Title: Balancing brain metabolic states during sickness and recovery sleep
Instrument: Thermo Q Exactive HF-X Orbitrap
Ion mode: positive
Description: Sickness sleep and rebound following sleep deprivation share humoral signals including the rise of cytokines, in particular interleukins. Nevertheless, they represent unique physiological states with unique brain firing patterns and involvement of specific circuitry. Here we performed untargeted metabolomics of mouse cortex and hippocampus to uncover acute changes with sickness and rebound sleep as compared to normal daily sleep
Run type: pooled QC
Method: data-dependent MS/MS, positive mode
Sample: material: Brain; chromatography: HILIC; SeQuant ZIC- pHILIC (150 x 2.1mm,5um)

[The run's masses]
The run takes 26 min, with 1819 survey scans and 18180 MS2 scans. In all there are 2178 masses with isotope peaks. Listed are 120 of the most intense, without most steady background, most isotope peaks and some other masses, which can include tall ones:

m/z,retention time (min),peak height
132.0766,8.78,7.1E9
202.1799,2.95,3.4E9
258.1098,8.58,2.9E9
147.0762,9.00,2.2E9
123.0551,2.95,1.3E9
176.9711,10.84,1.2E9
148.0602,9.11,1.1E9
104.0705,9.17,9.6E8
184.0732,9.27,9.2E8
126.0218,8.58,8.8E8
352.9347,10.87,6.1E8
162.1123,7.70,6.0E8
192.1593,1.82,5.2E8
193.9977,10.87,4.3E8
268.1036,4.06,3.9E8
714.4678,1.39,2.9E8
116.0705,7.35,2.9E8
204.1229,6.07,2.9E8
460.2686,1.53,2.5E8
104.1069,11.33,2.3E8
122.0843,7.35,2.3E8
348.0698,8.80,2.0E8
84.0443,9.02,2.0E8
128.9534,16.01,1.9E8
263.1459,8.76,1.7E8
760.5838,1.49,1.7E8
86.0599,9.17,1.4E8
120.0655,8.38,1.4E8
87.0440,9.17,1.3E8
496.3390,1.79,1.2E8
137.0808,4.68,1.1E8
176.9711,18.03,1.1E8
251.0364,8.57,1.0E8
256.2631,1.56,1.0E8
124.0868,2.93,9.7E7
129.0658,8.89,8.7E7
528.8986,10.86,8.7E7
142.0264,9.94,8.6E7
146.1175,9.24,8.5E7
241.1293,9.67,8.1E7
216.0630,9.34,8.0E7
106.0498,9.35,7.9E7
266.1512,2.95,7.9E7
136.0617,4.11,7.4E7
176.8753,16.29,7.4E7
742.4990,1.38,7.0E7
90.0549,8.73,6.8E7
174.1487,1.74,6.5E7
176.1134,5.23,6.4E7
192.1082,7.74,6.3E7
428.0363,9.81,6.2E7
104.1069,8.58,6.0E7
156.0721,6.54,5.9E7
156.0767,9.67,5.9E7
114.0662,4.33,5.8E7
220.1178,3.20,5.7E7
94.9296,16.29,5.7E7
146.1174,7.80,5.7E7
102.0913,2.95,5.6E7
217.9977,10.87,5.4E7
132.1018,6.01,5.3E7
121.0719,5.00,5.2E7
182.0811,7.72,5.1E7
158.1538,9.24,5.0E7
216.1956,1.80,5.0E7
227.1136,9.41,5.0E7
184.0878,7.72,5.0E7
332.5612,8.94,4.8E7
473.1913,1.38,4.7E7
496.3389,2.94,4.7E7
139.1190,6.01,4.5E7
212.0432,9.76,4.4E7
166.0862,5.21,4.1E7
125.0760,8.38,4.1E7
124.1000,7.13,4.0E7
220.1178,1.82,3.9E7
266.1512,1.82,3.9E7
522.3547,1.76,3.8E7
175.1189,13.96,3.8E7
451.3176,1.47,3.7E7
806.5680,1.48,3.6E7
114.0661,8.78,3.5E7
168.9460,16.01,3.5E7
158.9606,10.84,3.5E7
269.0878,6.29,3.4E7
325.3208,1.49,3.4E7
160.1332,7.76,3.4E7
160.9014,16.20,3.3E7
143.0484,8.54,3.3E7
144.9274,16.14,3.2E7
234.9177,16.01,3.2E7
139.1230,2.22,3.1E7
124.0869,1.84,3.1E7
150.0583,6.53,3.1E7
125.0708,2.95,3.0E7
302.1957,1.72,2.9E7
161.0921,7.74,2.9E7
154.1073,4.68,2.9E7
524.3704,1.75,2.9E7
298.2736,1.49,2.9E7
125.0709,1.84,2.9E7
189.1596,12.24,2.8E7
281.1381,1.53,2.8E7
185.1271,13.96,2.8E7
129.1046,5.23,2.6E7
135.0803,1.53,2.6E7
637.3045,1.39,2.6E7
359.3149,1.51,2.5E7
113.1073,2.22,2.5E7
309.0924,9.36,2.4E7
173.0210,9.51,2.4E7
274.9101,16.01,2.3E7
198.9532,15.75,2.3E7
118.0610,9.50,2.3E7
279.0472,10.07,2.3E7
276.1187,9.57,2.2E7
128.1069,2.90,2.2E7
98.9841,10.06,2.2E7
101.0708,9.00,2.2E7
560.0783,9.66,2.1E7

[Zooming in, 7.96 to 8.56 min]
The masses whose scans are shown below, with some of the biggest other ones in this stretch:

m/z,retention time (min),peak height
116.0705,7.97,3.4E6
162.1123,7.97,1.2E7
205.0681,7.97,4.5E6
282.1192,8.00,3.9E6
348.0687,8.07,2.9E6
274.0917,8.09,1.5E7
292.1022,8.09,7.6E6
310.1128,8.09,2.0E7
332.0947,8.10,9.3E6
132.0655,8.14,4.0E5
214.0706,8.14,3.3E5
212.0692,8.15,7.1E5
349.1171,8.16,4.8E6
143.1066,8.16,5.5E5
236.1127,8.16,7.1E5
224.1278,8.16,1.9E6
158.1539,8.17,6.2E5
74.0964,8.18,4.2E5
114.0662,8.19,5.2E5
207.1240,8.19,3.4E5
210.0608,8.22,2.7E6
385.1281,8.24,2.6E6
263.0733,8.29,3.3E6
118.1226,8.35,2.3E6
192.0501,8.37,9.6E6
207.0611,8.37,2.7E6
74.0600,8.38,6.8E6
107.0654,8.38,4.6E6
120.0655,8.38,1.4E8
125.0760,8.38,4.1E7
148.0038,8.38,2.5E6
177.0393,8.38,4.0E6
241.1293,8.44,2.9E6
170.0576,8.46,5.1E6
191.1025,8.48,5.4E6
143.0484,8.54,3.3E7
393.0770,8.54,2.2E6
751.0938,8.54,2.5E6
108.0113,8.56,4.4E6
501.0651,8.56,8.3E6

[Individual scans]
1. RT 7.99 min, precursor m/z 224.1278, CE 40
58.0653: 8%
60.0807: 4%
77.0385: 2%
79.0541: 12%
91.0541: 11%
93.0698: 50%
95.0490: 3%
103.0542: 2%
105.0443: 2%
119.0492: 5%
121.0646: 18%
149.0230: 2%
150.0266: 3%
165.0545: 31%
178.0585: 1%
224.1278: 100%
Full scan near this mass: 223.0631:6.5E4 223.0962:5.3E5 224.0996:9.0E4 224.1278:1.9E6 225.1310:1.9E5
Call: The ion is C12H18NO3+.
Peak assignments:
- 58.0653 C3H8N+
- 60.0807 C3H10N+
- 79.0541 C6H7+
- 91.0541 C7H7+
- 93.0698 C7H9+
- 95.0490 C6H7O+
- 119.0492 C8H7O+
- 121.0646 C8H9O+
- 165.0545 C9H9O3+
- 224.1278 C12H18NO3+ precursor
Candidates for C12H18NO3 [M]+, with the chance of each:
- tyrosine betaine, C[N+](C)(C)C(Cc1ccc(O)cc1)C(=O)O 10%
- C[N+](C)(C)CC(OC(=O)O)c1ccccc1 (in silico) 5%
- none of these 85%

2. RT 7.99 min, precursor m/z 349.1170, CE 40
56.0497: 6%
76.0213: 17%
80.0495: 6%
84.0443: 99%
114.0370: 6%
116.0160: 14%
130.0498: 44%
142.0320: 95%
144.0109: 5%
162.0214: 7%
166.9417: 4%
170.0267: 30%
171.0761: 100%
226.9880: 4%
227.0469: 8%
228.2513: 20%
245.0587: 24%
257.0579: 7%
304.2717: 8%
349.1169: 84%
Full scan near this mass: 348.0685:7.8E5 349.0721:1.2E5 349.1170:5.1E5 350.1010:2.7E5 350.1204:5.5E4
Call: C12H21N4O6S+; most likely C12H20N4O6S as [M+H]+. No structure assigned. Likely class: Carboxylic acids and derivatives.
Peak assignments:
- 56.0497 C3H6N+
- 76.0213 C2H6NS+
- 80.0495 C5H6N+
- 84.0443 C4H6NO+
- 114.0370 C5H8NS+
- 116.0160 C4H6NOS+
- 130.0498 C5H8NO3+
- 142.0320 C6H8NOS+
- 144.0109 C5H6NO2S+
- 162.0214 C5H8NO3S+
- 170.0267 C7H8NO2S+
- 171.0761 C7H11N2O3+
- 245.0587 C9H13N2O4S+
- 257.0579 C10H13N2O4S+
- 349.1169 C12H21N4O6S+ precursor

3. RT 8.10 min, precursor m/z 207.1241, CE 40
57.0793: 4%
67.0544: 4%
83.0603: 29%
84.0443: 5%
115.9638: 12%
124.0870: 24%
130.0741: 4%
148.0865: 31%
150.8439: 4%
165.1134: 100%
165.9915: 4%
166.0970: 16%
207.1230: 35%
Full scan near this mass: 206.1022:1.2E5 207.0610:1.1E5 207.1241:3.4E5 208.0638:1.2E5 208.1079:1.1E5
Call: The ion is C10H15N4O+.
Peak assignments:
- 83.0603 C4H7N2+
- 84.0443 C4H6NO+
- 124.0870 C6H10N3+
- 148.0865 C8H10N3+
- 165.1134 C8H13N4+
- 166.0970 C8H12N3O+
- 207.1230 C10H15N4O+ precursor

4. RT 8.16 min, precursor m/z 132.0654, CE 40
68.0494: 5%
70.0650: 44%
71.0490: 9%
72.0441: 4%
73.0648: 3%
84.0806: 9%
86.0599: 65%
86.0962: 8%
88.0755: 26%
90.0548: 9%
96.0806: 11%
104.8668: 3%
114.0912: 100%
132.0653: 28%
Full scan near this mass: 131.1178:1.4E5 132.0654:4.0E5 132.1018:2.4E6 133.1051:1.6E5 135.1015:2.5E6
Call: C5H10NO3+; most likely C5H9NO3 as [M+H]+. No structure assigned. The spectrum may be mixed.
Peak assignments:
- 68.0494 C4H6N+
- 70.0650 C4H8N+
- 71.0490 C4H7O+
- 86.0599 C4H8NO+
- 88.0755 C4H10NO+
- 90.0548 C3H8NO2+
- 132.0653 C5H10NO3+ precursor
Candidates for C5H9NO3 [M+H]+, with the chance of each:
- N-acetylalanine, CC(=O)NC(C)C(=O)O 11%
- N-Acetyl-beta-alanine, CC(=O)NCCC(=O)O 4%
- none of these 85%

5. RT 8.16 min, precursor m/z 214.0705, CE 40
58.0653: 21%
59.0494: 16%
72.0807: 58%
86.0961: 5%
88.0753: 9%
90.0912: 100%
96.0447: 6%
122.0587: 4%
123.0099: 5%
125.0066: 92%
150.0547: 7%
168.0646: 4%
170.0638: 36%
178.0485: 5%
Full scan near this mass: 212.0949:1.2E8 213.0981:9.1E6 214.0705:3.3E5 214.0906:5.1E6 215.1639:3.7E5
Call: Tentative composition C9H12NO5+. Another ion of the same compound would help confirm this. The spectrum may be mixed.

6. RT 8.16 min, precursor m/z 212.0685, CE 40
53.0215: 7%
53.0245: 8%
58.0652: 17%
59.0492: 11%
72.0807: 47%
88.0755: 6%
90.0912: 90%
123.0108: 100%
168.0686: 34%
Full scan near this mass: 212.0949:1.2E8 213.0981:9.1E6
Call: Low-mass fragments fit 90.0912 C4H12NO+, 88.0755 C4H10NO+, 72.0807 C4H10N+, 59.0492 C3H7O+, 58.0652 C3H8N+. The spectrum may be mixed.

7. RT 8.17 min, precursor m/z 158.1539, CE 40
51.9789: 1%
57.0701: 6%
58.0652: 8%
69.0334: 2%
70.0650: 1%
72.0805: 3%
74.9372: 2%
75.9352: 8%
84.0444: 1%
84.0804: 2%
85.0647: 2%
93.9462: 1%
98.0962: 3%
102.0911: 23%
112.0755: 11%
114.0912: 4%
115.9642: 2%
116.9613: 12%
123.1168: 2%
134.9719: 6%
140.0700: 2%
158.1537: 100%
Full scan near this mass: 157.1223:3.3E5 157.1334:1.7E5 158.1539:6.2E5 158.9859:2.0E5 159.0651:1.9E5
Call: Tentative composition C9H20NO+.
Peak assignments:
- 57.0701 C4H9+
- 58.0652 C3H8N+
- 69.0334 C4H5O+
- 70.0650 C4H8N+
- 72.0805 C4H10N+
- 84.0804 C5H10N+
- 85.0647 C5H9O+
- 98.0962 C6H12N+
- 102.0911 C5H12NO+
- 114.0912 C6H12NO+
- 123.1168 C9H15+
- 158.1537 C9H20NO+ precursor

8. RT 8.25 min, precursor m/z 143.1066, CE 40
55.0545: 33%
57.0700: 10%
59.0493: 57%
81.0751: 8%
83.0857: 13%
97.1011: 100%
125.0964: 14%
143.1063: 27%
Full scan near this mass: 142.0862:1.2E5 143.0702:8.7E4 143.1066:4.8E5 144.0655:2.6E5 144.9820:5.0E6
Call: C8H15O2+; most likely C8H14O2 as [M+H]+. No structure assigned.
Peak assignments:
- 55.0545 C4H7+
- 57.0700 C4H9+
- 59.0493 C3H7O+
- 83.0857 C6H11+
- 97.1011 C7H13+
- 125.0964 C8H13O+
- 143.1063 C8H15O2+ precursor

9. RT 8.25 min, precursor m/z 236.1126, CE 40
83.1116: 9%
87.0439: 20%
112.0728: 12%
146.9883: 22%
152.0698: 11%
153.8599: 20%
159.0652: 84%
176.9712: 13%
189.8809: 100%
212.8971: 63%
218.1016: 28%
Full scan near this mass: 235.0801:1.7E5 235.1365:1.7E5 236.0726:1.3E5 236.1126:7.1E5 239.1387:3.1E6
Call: The ion is C9H18NO6+. This scan alone may not settle the call. Some main peaks are unassigned, so the spectrum may be mixed.

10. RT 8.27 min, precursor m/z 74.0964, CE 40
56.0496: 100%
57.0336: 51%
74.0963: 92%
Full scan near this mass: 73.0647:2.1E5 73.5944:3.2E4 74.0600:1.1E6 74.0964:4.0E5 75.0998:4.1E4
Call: The ion is C4H12N+. The spectrum may be mixed.

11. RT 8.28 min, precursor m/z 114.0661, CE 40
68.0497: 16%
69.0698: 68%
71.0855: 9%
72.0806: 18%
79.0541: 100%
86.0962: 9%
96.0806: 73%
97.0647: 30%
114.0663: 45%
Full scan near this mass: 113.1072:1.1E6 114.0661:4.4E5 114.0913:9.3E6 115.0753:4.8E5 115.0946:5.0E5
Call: Tentative composition C4H8N3O+. The spectrum may be mixed.

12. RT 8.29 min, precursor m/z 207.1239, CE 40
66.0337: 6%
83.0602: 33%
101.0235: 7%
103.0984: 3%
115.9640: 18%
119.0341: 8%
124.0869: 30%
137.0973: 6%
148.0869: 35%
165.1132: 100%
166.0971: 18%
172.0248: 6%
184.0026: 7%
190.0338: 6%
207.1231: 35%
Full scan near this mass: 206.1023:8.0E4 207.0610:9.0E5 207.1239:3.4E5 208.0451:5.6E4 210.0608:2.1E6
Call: The ion is C10H15N4O+.
Peak assignments:
- 66.0337 C4H4N+
- 83.0602 C4H7N2+
- 124.0869 C6H10N3+
- 148.0869 C8H10N3+
- 165.1132 C8H13N4+
- 166.0971 C8H12N3O+
- 207.1231 C10H15N4O+ precursor

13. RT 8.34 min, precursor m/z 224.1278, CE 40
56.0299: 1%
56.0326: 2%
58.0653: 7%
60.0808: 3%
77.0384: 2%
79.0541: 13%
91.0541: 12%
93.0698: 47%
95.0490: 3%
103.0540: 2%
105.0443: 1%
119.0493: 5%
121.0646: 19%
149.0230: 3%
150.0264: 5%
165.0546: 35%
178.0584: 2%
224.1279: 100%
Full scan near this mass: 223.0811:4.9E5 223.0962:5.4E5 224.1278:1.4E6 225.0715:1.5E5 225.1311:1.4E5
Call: The ion is C12H18NO3+.
Peak assignments:
- 58.0653 C3H8N+
- 60.0808 C3H10N+
- 77.0384 C6H5+
- 79.0541 C6H7+
- 91.0541 C7H7+
- 93.0698 C7H9+
- 95.0490 C6H7O+
- 103.0540 C8H7+
- 119.0493 C8H7O+
- 121.0646 C8H9O+
- 165.0546 C9H9O3+
- 224.1279 C12H18NO3+ precursor
Candidates for C12H18NO3 [M]+, with the chance of each:
- tyrosine betaine, C[N+](C)(C)C(Cc1ccc(O)cc1)C(=O)O 10%
- C[N+](C)(C)CC(OC(=O)O)c1ccccc1 (in silico) 5%
- none of these 85%

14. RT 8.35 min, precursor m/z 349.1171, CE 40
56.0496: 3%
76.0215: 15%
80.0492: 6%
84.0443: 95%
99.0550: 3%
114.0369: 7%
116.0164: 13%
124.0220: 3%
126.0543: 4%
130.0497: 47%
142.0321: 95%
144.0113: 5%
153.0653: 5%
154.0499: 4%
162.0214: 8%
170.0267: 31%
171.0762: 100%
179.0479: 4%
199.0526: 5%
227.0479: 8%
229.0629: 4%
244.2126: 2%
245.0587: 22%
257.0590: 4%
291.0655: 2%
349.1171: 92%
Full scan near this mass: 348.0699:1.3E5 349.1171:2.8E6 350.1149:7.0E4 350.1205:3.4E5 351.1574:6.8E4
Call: C12H21N4O6S+; most likely C12H20N4O6S as [M+H]+. No structure assigned. Likely class: Carboxylic acids and derivatives.
Peak assignments:
- 76.0215 C2H6NS+
- 80.0492 C5H6N+
- 84.0443 C4H6NO+
- 114.0369 C5H8NS+
- 116.0164 C4H6NOS+
- 126.0543 C6H8NO2+
- 130.0497 C5H8NO3+
- 142.0321 C6H8NOS+
- 144.0113 C5H6NO2S+
- 153.0653 C7H9N2O2+
- 162.0214 C5H8NO3S+
- 170.0267 C7H8NO2S+
- 171.0762 C7H11N2O3+
- 199.0526 C8H11N2O2S+
- 227.0479 C9H11N2O3S+
- 229.0629 C9H13N2O3S+
- 245.0587 C9H13N2O4S+
- 349.1171 C12H21N4O6S+ precursor

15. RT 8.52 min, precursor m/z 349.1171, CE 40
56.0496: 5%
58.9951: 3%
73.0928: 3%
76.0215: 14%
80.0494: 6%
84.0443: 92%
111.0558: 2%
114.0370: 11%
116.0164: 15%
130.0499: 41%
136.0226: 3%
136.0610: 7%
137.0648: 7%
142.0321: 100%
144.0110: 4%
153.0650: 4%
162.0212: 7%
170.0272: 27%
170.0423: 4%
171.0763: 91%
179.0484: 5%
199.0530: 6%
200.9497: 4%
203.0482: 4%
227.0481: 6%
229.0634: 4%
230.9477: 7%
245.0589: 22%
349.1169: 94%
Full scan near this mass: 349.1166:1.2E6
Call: C12H21N4O6S+; most likely C12H20N4O6S as [M+H]+. No structure assigned. Likely class: Carboxylic acids and derivatives.
Peak assignments:
- 56.0496 C3H6N+
- 76.0215 C2H6NS+
- 80.0494 C5H6N+
- 84.0443 C4H6NO+
- 114.0370 C5H8NS+
- 116.0164 C4H6NOS+
- 130.0499 C5H8NO3+
- 136.0610 C4H10NO4+
- 142.0321 C6H8NOS+
- 144.0110 C5H6NO2S+
- 162.0212 C5H8NO3S+
- 170.0272 C7H8NO2S+
- 171.0763 C7H11N2O3+
- 179.0484 C5H11N2O3S+
- 199.0530 C8H11N2O2S+
- 227.0481 C9H11N2O3S+
- 229.0634 C9H13N2O3S+
- 245.0589 C9H13N2O4S+
- 349.1169 C12H21N4O6S+ precursor

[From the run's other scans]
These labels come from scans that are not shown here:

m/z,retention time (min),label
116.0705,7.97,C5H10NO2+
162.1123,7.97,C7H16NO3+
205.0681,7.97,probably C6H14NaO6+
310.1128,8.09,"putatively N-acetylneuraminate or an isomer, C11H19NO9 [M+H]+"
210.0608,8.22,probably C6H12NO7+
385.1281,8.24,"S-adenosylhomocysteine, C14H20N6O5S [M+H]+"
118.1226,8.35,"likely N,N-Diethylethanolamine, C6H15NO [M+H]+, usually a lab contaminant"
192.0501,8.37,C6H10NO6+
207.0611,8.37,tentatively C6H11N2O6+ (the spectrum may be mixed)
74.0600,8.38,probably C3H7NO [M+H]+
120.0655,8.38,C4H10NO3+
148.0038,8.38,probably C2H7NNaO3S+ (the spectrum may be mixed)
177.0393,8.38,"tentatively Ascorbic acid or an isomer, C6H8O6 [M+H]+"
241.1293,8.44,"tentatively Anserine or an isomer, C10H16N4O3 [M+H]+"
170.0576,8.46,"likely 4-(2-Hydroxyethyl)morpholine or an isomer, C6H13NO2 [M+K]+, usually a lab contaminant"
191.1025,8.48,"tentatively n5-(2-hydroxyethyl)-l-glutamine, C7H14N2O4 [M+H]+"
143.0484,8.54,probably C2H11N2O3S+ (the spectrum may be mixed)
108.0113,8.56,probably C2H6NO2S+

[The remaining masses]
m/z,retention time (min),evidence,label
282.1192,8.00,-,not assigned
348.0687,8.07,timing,probably [M+K]+ of the molecule that gives 310.1128 (putatively N-acetylneuraminate or an isomer)
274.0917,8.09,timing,probably [M+H-2H2O]+ of the molecule that gives 310.1128 (putatively N-acetylneuraminate or an isomer)
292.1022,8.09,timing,probably [M+H-H2O]+ of the molecule that gives 310.1128 (putatively N-acetylneuraminate or an isomer)
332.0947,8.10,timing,probably [M+Na]+ of the molecule that gives 310.1128 (putatively N-acetylneuraminate or an isomer)
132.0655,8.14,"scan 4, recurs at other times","probably C5H9NO3 [M+H]+ (the spectrum may be mixed) (perhaps background, or a peak's tail)"
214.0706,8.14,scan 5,tentatively C9H12NO5+ (the spectrum may be mixed)
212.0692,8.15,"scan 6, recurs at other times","not assigned (perhaps background, or a peak's tail)"
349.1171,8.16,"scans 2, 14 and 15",probably C12H20N4O6S [M+H]+
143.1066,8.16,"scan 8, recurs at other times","probably C8H14O2 [M+H]+ (perhaps background, or a peak's tail)"
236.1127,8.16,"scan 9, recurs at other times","probably C9H18NO6+ (the spectrum may be mixed) (perhaps background, or a peak's tail)"
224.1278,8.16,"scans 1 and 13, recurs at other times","C12H18NO3+ (perhaps background, or a peak's tail)"
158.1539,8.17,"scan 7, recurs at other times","tentatively C9H20NO+ (perhaps background, or a peak's tail)"
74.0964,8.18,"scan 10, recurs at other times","probably C4H12N+ (the spectrum may be mixed) (perhaps background, or a peak's tail)"
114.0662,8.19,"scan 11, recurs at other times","tentatively C4H8N3O+ (the spectrum may be mixed) (perhaps background, or a peak's tail)"
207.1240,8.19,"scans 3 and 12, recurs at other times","C10H15N4O+ (perhaps background, or a peak's tail)"
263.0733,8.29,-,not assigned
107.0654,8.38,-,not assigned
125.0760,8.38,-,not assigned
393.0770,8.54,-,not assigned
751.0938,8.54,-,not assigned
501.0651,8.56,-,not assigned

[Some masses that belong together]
- At 8.09 min, 5 masses probably come from one molecule, putatively N-acetylneuraminate or an isomer (C11H19NO9): 310.1128 [M+H]+, 332.0947 [M+Na]+, 348.0687 [M+K]+, 292.1022 [M+H-H2O]+ and 274.0917 [M+H-2H2O]+.